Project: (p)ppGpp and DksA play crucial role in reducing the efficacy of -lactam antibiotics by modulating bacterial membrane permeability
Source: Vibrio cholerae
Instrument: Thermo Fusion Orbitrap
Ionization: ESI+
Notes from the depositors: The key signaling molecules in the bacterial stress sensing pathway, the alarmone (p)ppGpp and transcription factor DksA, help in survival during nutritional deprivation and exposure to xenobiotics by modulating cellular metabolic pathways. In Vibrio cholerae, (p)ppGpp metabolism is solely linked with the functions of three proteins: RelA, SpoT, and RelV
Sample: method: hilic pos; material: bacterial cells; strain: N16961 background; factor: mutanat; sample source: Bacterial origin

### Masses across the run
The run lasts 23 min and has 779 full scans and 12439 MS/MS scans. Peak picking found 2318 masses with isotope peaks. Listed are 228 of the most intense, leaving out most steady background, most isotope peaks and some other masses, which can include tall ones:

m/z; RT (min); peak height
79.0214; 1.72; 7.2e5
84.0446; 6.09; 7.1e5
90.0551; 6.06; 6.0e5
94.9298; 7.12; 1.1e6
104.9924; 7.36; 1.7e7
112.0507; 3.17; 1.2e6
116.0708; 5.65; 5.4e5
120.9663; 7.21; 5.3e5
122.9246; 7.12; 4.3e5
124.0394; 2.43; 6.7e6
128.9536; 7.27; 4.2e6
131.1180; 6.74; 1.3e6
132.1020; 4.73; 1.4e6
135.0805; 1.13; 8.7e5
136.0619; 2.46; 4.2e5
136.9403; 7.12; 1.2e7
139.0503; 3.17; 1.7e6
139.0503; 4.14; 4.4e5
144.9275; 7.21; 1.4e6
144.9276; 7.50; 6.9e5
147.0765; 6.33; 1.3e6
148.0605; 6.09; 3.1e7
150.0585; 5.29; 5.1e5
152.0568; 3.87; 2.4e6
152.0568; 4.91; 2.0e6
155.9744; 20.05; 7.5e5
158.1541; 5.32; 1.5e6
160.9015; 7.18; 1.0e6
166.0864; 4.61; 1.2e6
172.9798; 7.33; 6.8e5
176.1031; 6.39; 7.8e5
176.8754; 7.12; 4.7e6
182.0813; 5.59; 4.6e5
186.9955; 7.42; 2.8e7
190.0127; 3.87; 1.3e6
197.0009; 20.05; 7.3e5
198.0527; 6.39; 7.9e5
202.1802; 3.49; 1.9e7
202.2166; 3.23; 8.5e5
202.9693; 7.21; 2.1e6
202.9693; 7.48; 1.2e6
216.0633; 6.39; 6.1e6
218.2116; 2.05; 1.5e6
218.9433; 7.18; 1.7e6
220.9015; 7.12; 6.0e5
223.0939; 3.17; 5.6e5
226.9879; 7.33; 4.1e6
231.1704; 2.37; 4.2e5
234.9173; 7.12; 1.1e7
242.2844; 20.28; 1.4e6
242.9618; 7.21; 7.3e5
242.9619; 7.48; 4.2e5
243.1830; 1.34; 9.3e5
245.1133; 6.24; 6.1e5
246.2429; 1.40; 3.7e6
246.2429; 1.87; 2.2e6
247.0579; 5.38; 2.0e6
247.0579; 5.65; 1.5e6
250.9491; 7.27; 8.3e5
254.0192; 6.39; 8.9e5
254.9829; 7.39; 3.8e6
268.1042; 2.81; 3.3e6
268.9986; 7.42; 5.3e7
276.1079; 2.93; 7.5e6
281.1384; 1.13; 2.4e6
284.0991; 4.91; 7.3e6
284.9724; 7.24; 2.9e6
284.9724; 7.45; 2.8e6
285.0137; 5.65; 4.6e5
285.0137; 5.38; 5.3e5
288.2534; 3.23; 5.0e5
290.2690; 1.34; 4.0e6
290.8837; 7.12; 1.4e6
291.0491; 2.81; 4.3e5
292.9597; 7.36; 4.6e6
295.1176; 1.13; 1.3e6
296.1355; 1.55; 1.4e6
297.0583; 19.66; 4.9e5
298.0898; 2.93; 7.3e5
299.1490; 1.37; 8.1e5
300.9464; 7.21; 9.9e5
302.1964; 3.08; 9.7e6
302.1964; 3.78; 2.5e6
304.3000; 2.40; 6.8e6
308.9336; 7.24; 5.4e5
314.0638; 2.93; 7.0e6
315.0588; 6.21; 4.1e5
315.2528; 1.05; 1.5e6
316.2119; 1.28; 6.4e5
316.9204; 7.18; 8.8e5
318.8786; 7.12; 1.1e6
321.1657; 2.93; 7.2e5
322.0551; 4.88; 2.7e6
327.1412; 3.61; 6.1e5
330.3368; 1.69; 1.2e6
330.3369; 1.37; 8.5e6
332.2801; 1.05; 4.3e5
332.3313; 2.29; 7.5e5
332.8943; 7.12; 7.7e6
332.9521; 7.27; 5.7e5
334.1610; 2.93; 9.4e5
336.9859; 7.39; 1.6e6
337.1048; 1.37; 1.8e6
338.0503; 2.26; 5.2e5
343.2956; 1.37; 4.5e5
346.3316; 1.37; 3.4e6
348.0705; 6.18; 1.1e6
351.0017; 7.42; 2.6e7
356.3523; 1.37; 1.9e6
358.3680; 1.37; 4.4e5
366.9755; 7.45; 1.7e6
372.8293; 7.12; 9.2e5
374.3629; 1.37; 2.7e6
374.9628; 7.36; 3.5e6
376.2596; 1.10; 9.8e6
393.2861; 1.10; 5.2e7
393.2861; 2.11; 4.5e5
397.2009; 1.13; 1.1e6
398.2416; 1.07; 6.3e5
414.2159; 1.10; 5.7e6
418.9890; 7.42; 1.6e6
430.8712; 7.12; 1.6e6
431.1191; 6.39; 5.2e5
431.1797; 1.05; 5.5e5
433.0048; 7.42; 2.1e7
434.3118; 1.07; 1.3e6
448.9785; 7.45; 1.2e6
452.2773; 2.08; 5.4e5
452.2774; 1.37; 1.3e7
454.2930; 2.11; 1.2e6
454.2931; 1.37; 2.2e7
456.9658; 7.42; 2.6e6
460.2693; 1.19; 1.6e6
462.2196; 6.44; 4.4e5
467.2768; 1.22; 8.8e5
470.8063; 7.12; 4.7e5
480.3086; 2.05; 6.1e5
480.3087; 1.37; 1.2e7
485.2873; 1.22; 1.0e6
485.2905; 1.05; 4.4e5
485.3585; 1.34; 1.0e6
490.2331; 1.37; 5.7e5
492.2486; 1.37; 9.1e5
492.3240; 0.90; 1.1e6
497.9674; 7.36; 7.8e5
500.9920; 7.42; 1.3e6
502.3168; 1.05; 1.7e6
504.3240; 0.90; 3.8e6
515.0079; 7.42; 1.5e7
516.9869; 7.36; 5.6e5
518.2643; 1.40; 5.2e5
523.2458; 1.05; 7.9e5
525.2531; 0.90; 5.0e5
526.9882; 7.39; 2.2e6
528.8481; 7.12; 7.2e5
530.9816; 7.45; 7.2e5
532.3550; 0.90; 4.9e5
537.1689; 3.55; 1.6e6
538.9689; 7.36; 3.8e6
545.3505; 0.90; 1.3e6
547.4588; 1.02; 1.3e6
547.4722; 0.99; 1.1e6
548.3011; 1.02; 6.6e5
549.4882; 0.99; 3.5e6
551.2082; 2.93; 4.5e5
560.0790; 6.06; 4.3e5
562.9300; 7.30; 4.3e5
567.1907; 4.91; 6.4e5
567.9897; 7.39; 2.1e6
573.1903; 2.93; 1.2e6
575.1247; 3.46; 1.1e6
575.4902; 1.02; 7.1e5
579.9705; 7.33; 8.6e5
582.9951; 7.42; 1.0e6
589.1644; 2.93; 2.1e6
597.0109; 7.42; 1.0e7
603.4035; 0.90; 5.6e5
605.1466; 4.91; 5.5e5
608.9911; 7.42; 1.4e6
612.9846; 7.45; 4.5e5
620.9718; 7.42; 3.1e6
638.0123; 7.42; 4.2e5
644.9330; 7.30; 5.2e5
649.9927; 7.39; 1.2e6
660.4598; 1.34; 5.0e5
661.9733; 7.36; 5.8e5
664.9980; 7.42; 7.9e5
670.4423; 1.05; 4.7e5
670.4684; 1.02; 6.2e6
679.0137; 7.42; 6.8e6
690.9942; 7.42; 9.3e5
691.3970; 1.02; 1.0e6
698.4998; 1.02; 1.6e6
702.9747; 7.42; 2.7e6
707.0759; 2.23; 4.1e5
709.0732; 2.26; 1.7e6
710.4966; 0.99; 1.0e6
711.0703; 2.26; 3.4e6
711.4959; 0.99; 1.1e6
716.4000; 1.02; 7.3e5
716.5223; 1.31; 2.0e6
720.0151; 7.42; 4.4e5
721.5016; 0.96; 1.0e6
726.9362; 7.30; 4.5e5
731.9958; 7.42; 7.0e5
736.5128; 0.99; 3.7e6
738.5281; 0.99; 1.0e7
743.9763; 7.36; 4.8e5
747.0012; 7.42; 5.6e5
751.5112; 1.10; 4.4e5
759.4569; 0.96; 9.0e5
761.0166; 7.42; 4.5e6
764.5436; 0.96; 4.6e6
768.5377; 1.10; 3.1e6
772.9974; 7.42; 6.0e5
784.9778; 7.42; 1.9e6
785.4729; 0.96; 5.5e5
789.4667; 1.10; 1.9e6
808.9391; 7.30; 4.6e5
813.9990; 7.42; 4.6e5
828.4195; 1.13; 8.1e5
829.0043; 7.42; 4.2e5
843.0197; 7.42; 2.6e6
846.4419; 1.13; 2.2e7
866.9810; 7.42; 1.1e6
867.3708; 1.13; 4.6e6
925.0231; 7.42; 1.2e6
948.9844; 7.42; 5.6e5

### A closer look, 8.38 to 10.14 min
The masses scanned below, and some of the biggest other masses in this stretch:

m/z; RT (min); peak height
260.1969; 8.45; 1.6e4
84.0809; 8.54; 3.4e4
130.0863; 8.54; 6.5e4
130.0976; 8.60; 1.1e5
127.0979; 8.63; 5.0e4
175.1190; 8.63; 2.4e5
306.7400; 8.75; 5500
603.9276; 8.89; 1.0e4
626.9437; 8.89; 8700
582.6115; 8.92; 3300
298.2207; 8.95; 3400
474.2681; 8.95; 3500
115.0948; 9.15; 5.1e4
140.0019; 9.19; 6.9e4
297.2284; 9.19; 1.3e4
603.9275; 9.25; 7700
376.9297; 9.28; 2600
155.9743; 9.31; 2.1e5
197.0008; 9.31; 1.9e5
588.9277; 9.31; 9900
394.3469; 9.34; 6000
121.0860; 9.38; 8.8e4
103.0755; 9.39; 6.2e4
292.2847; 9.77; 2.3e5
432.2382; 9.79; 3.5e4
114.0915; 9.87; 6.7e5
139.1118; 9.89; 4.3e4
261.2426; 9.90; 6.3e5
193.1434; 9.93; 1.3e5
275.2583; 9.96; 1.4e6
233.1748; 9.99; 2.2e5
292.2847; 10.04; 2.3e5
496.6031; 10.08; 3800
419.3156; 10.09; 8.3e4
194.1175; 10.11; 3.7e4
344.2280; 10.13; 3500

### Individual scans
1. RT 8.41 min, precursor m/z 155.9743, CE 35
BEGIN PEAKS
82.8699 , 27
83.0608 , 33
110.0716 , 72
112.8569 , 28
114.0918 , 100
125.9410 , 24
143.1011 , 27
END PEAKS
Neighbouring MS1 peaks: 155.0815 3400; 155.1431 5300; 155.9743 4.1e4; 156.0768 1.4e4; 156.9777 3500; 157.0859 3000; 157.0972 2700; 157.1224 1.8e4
No formula scored well. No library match.

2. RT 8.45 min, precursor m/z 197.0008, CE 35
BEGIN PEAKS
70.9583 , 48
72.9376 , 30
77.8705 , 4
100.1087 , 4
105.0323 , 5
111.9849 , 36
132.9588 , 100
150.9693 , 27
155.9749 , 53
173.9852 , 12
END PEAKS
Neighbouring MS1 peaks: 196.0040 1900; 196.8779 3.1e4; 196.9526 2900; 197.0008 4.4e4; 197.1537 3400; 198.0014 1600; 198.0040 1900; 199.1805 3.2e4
Reads as inorganic or metal-containing ion.

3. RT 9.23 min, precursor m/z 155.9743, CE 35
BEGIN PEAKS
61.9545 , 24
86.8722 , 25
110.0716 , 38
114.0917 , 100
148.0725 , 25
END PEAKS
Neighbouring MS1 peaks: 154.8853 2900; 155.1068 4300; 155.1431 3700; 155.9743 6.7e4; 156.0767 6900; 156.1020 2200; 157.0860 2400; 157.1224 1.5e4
No formula scored well. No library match.

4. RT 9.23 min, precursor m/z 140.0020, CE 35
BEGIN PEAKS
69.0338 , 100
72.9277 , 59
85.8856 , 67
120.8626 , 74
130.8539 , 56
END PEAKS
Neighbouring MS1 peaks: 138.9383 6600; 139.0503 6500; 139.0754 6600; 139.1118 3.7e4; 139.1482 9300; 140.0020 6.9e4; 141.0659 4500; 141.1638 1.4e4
Reads as inorganic or metal-containing ion.

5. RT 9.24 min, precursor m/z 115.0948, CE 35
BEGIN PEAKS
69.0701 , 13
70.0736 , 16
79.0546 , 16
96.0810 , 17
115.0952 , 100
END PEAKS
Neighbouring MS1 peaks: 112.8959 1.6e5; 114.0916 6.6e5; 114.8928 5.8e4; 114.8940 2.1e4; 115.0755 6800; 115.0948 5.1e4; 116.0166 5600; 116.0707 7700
Tentatively Caprolactam, OC1=NCCCCC1 (C6H11NO, [M+H]+). The selected precursor is its M+1 isotope peak. The spectrum may be mixed.

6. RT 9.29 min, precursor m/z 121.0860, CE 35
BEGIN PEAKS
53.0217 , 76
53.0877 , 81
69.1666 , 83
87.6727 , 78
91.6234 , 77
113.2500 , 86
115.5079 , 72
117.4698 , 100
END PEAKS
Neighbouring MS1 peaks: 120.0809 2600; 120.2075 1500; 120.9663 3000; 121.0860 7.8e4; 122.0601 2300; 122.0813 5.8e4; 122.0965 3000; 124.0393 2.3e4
Ion formula probably C5H13O3+. This scan alone may not settle the call. Some main peaks are unassigned, so the spectrum may be mixed.

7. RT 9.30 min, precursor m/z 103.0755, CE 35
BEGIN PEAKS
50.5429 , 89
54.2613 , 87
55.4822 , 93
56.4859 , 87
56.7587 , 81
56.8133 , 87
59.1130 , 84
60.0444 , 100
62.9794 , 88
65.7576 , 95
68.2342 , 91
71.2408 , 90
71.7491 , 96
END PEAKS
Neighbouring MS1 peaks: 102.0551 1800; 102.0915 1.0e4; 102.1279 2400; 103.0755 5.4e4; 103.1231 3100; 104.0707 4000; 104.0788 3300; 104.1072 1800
The ion is C5H11O2+. This scan alone may not settle the call. Some main peaks are unassigned, so the spectrum may be mixed.

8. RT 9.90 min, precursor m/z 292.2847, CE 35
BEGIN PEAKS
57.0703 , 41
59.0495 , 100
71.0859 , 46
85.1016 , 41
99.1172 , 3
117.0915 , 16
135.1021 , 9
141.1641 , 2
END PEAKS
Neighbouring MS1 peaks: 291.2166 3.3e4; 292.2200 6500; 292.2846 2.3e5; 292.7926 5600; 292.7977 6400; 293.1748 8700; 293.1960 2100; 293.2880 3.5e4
Likely formula C16H34O3 ([M+NH4]+, ion C16H38NO3+).
Peaks: 57.0703 C4H9+ | 59.0495 C3H7O+ | 71.0859 C5H11+ | 85.1016 C6H13+ | 117.0915 C6H13O2+ | 135.1021 C6H15O3+

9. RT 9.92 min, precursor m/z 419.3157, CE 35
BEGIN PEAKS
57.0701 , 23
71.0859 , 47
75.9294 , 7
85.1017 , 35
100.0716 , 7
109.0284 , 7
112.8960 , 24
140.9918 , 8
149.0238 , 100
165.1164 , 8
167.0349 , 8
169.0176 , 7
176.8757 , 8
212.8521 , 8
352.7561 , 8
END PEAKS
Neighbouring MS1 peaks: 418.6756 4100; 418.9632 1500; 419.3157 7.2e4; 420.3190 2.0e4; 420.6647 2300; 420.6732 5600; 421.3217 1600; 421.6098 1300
Likely formula C26H42O4 ([M+H]+, ion C26H43O4+). Class: Benzene and substituted derivatives.
Peaks: 57.0701 C4H9+ | 71.0859 C5H11+ | 85.1017 C6H13+ | 109.0284 C6H5O2+ | 149.0238 C8H5O3+ | 167.0349 C8H7O4+

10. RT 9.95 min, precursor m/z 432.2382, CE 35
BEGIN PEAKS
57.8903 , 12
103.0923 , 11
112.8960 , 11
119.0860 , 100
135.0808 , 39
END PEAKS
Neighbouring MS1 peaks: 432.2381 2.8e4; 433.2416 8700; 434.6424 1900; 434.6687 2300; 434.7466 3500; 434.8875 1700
The ion is C24H34NO6+.
Peaks: 119.0860 C9H11+ | 135.0808 C9H11O+

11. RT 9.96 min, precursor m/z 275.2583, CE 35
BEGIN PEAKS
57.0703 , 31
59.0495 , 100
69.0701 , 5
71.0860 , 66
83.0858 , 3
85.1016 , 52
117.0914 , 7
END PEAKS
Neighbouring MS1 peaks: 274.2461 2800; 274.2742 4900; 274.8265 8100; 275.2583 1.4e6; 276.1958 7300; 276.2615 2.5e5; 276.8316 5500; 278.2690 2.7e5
Likely formula C16H34O3 ([M+H]+, ion C16H35O3+).
Peaks: 57.0703 C4H9+ | 59.0495 C3H7O+ | 69.0701 C5H9+ | 71.0860 C5H11+ | 85.1016 C6H13+ | 117.0914 C6H13O2+
Structure candidates for C16H34O3 [M+H]+, most likely first: 1-(1-decoxypropan-2-yloxy)propan-2-ol, CCCCCCCCCCOCC(C)OCC(C)O 11% | CC(C)CCCC(C)CCOCC(C)OCC(C)O (in silico) 8% | other 81%

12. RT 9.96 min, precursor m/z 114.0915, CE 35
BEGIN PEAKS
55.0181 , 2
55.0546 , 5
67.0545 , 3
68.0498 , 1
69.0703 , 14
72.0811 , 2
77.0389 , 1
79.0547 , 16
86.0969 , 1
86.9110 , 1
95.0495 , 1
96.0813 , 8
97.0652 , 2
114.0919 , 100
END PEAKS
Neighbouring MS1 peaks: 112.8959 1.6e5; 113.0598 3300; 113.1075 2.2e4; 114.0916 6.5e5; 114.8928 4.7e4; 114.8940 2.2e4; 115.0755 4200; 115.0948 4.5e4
The ion is C6H12NO+.
Peaks: 55.0181 C3H3O+ loss of C3H9N | 55.0546 C4H7+ loss of C2H5NO | 67.0545 C5H7+ loss of CH5NO | 68.0498 C4H6N+ loss of C2H6O | 69.0703 C5H9+ loss of CH3NO | 72.0811 C4H10N+ loss of C2H2O | 79.0547 C6H7+ loss of H2O + NH3 | 86.0969 C5H12N+ loss of CO | 96.0813 C6H10N+ loss of H2O | 97.0652 C6H9O+ loss of NH3 | 114.0919 C6H12NO+ precursor

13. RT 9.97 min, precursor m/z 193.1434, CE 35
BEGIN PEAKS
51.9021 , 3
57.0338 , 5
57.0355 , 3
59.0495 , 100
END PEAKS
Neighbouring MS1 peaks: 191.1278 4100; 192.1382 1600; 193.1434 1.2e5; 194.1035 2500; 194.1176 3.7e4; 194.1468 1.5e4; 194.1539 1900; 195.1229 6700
The ion is C9H21O4+.
Peaks: 57.0338 C3H5O+ | 59.0495 C3H7O+

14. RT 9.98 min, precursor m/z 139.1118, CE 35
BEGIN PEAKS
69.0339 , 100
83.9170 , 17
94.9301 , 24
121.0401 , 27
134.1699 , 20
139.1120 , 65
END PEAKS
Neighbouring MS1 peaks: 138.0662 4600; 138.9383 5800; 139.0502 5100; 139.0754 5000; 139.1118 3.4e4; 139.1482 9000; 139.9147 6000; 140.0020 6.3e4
The ion is C9H15O+.
Peaks: 69.0339 C4H5O+ loss of C5H10 | 139.1120 C9H15O+ precursor
Structure candidates for C9H14O [M+H]+, most likely first: Isophorone, CC1=CC(=O)CC(C)(C)C1 37% | other 63%

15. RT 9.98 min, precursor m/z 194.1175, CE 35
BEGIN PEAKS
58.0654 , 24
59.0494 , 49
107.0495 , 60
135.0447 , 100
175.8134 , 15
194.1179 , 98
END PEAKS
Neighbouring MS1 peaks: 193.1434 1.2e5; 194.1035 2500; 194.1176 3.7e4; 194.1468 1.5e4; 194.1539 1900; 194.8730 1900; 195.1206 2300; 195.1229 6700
The ion is C11H16NO2+.
Peaks: 58.0654 C3H8N+ | 59.0494 C3H7O+ | 107.0495 C7H7O+ loss of C4H9NO | 135.0447 C8H7O2+ loss of C3H9N | 194.1179 C11H16NO2+ precursor
Structure candidates for C11H16NO2 [M]+, most likely first: (4-carboxyphenyl)methyl-trimethylazanium, C[N+](C)(C)Cc1ccc(C(=O)O)cc1 33% | other 67%

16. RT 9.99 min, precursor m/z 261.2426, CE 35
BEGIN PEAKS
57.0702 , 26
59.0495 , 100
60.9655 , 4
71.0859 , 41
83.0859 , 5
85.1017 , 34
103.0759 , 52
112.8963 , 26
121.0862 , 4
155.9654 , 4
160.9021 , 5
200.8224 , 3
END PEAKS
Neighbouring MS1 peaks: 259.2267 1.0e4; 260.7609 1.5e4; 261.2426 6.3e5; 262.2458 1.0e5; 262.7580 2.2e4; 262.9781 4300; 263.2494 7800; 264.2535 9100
Likely formula C15H32O3 ([M+H]+, ion C15H33O3+). Class: Organooxygen compounds.
Peaks: 57.0702 C4H9+ | 59.0495 C3H7O+ | 71.0859 C5H11+ | 83.0859 C6H11+ | 85.1017 C6H13+ | 103.0759 C5H11O2+ | 121.0862 C5H13O3+
Structure candidates for C15H32O3 [M+H]+, most likely first: 1-[2-(2-methoxyethoxy)ethoxy]decane, CCCCCCCCCCOCCOCCOC 45% | other 55%

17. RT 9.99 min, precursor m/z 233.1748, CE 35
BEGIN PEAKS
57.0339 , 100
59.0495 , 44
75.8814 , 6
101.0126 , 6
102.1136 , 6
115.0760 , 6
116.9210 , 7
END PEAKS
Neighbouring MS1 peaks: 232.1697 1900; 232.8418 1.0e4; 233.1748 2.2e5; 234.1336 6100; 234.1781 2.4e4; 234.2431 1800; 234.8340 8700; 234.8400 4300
The ion is C12H25O4+.
Peaks: 57.0339 C3H5O+ | 59.0495 C3H7O+ | 115.0760 C6H11O2+
Structure candidates, most likely first: C=CCOCC(C)OCC(C)OCC(C)O as [M+H]+ 5% | Tetrapropylene glycol, CC(O)COC(C)COC(C)COC(C)CO as [M+H-H2O]+ 5% | other 90%

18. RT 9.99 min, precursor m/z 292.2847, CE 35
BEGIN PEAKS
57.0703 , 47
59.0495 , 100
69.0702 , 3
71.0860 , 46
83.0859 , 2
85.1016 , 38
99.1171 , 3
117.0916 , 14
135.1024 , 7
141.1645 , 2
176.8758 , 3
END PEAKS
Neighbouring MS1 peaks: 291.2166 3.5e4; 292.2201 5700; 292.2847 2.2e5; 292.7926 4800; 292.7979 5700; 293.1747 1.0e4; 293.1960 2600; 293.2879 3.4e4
Likely formula C16H34O3 ([M+NH4]+, ion C16H38NO3+).
Peaks: 57.0703 C4H9+ | 59.0495 C3H7O+ | 71.0860 C5H11+ | 85.1016 C6H13+ | 117.0916 C6H13O2+ | 135.1024 C6H15O3+

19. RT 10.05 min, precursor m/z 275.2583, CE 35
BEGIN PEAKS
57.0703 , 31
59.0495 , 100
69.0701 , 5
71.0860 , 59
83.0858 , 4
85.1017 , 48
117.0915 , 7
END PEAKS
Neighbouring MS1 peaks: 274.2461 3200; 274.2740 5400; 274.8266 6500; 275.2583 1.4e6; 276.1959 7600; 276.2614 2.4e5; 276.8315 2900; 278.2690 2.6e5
Likely formula C16H34O3 ([M+H]+, ion C16H35O3+).
Peaks: 57.0703 C4H9+ | 59.0495 C3H7O+ | 69.0701 C5H9+ | 71.0860 C5H11+ | 85.1017 C6H13+ | 117.0915 C6H13O2+
Structure candidates for C16H34O3 [M+H]+, most likely first: 1-(1-decoxypropan-2-yloxy)propan-2-ol, CCCCCCCCCCOCC(C)OCC(C)O 11% | CC(C)CCCC(C)CCOCC(C)OCC(C)O (in silico) 8% | other 81%

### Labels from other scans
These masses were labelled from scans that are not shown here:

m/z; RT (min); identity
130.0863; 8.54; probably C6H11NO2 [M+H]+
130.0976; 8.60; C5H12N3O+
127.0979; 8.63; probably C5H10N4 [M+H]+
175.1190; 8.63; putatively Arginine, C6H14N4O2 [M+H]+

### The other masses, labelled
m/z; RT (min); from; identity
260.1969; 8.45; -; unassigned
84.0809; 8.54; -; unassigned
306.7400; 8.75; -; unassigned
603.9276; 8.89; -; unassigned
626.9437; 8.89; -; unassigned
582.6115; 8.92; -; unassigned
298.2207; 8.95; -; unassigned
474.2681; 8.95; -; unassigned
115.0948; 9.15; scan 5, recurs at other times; perhaps an isotope peak of C6H12NO+ (perhaps background, or a peak's tail)
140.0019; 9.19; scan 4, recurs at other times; probably an inorganic or metal-containing ion (perhaps background, or a peak's tail)
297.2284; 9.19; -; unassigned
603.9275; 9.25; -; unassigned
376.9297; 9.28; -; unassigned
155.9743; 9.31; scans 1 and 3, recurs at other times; unassigned (perhaps background, or a peak's tail)
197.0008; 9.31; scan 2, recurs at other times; probably an inorganic or metal-containing ion (perhaps background, or a peak's tail)
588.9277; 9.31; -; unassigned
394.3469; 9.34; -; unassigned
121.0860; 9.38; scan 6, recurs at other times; tentatively C5H13O3+ (the spectrum may be mixed) (perhaps background, or a peak's tail)
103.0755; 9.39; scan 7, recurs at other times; probably C5H11O2+ (the spectrum may be mixed) (perhaps background, or a peak's tail)
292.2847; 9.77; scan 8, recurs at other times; probably C16H34O3 [M+NH4]+ (perhaps background, or a peak's tail)
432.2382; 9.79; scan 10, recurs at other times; C24H34NO6+ (perhaps background, or a peak's tail)
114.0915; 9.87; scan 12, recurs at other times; C6H12NO+ (perhaps background, or a peak's tail)
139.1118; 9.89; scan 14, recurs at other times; C9H15O+ (perhaps background, or a peak's tail)
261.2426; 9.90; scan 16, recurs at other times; probably C15H32O3 [M+H]+ (perhaps background, or a peak's tail)
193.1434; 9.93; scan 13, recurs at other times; C9H21O4+ (perhaps background, or a peak's tail)
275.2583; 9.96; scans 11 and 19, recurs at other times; probably C16H34O3 [M+H]+ (perhaps background, or a peak's tail)
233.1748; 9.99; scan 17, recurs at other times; C12H25O4+ (perhaps background, or a peak's tail)
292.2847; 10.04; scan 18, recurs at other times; probably C16H34O3 [M+NH4]+ (perhaps background, or a peak's tail)
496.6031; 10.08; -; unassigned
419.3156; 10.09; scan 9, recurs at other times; probably C26H42O4 [M+H]+ (perhaps background, or a peak's tail)
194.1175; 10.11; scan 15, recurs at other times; C11H16NO2+ (perhaps background, or a peak's tail)
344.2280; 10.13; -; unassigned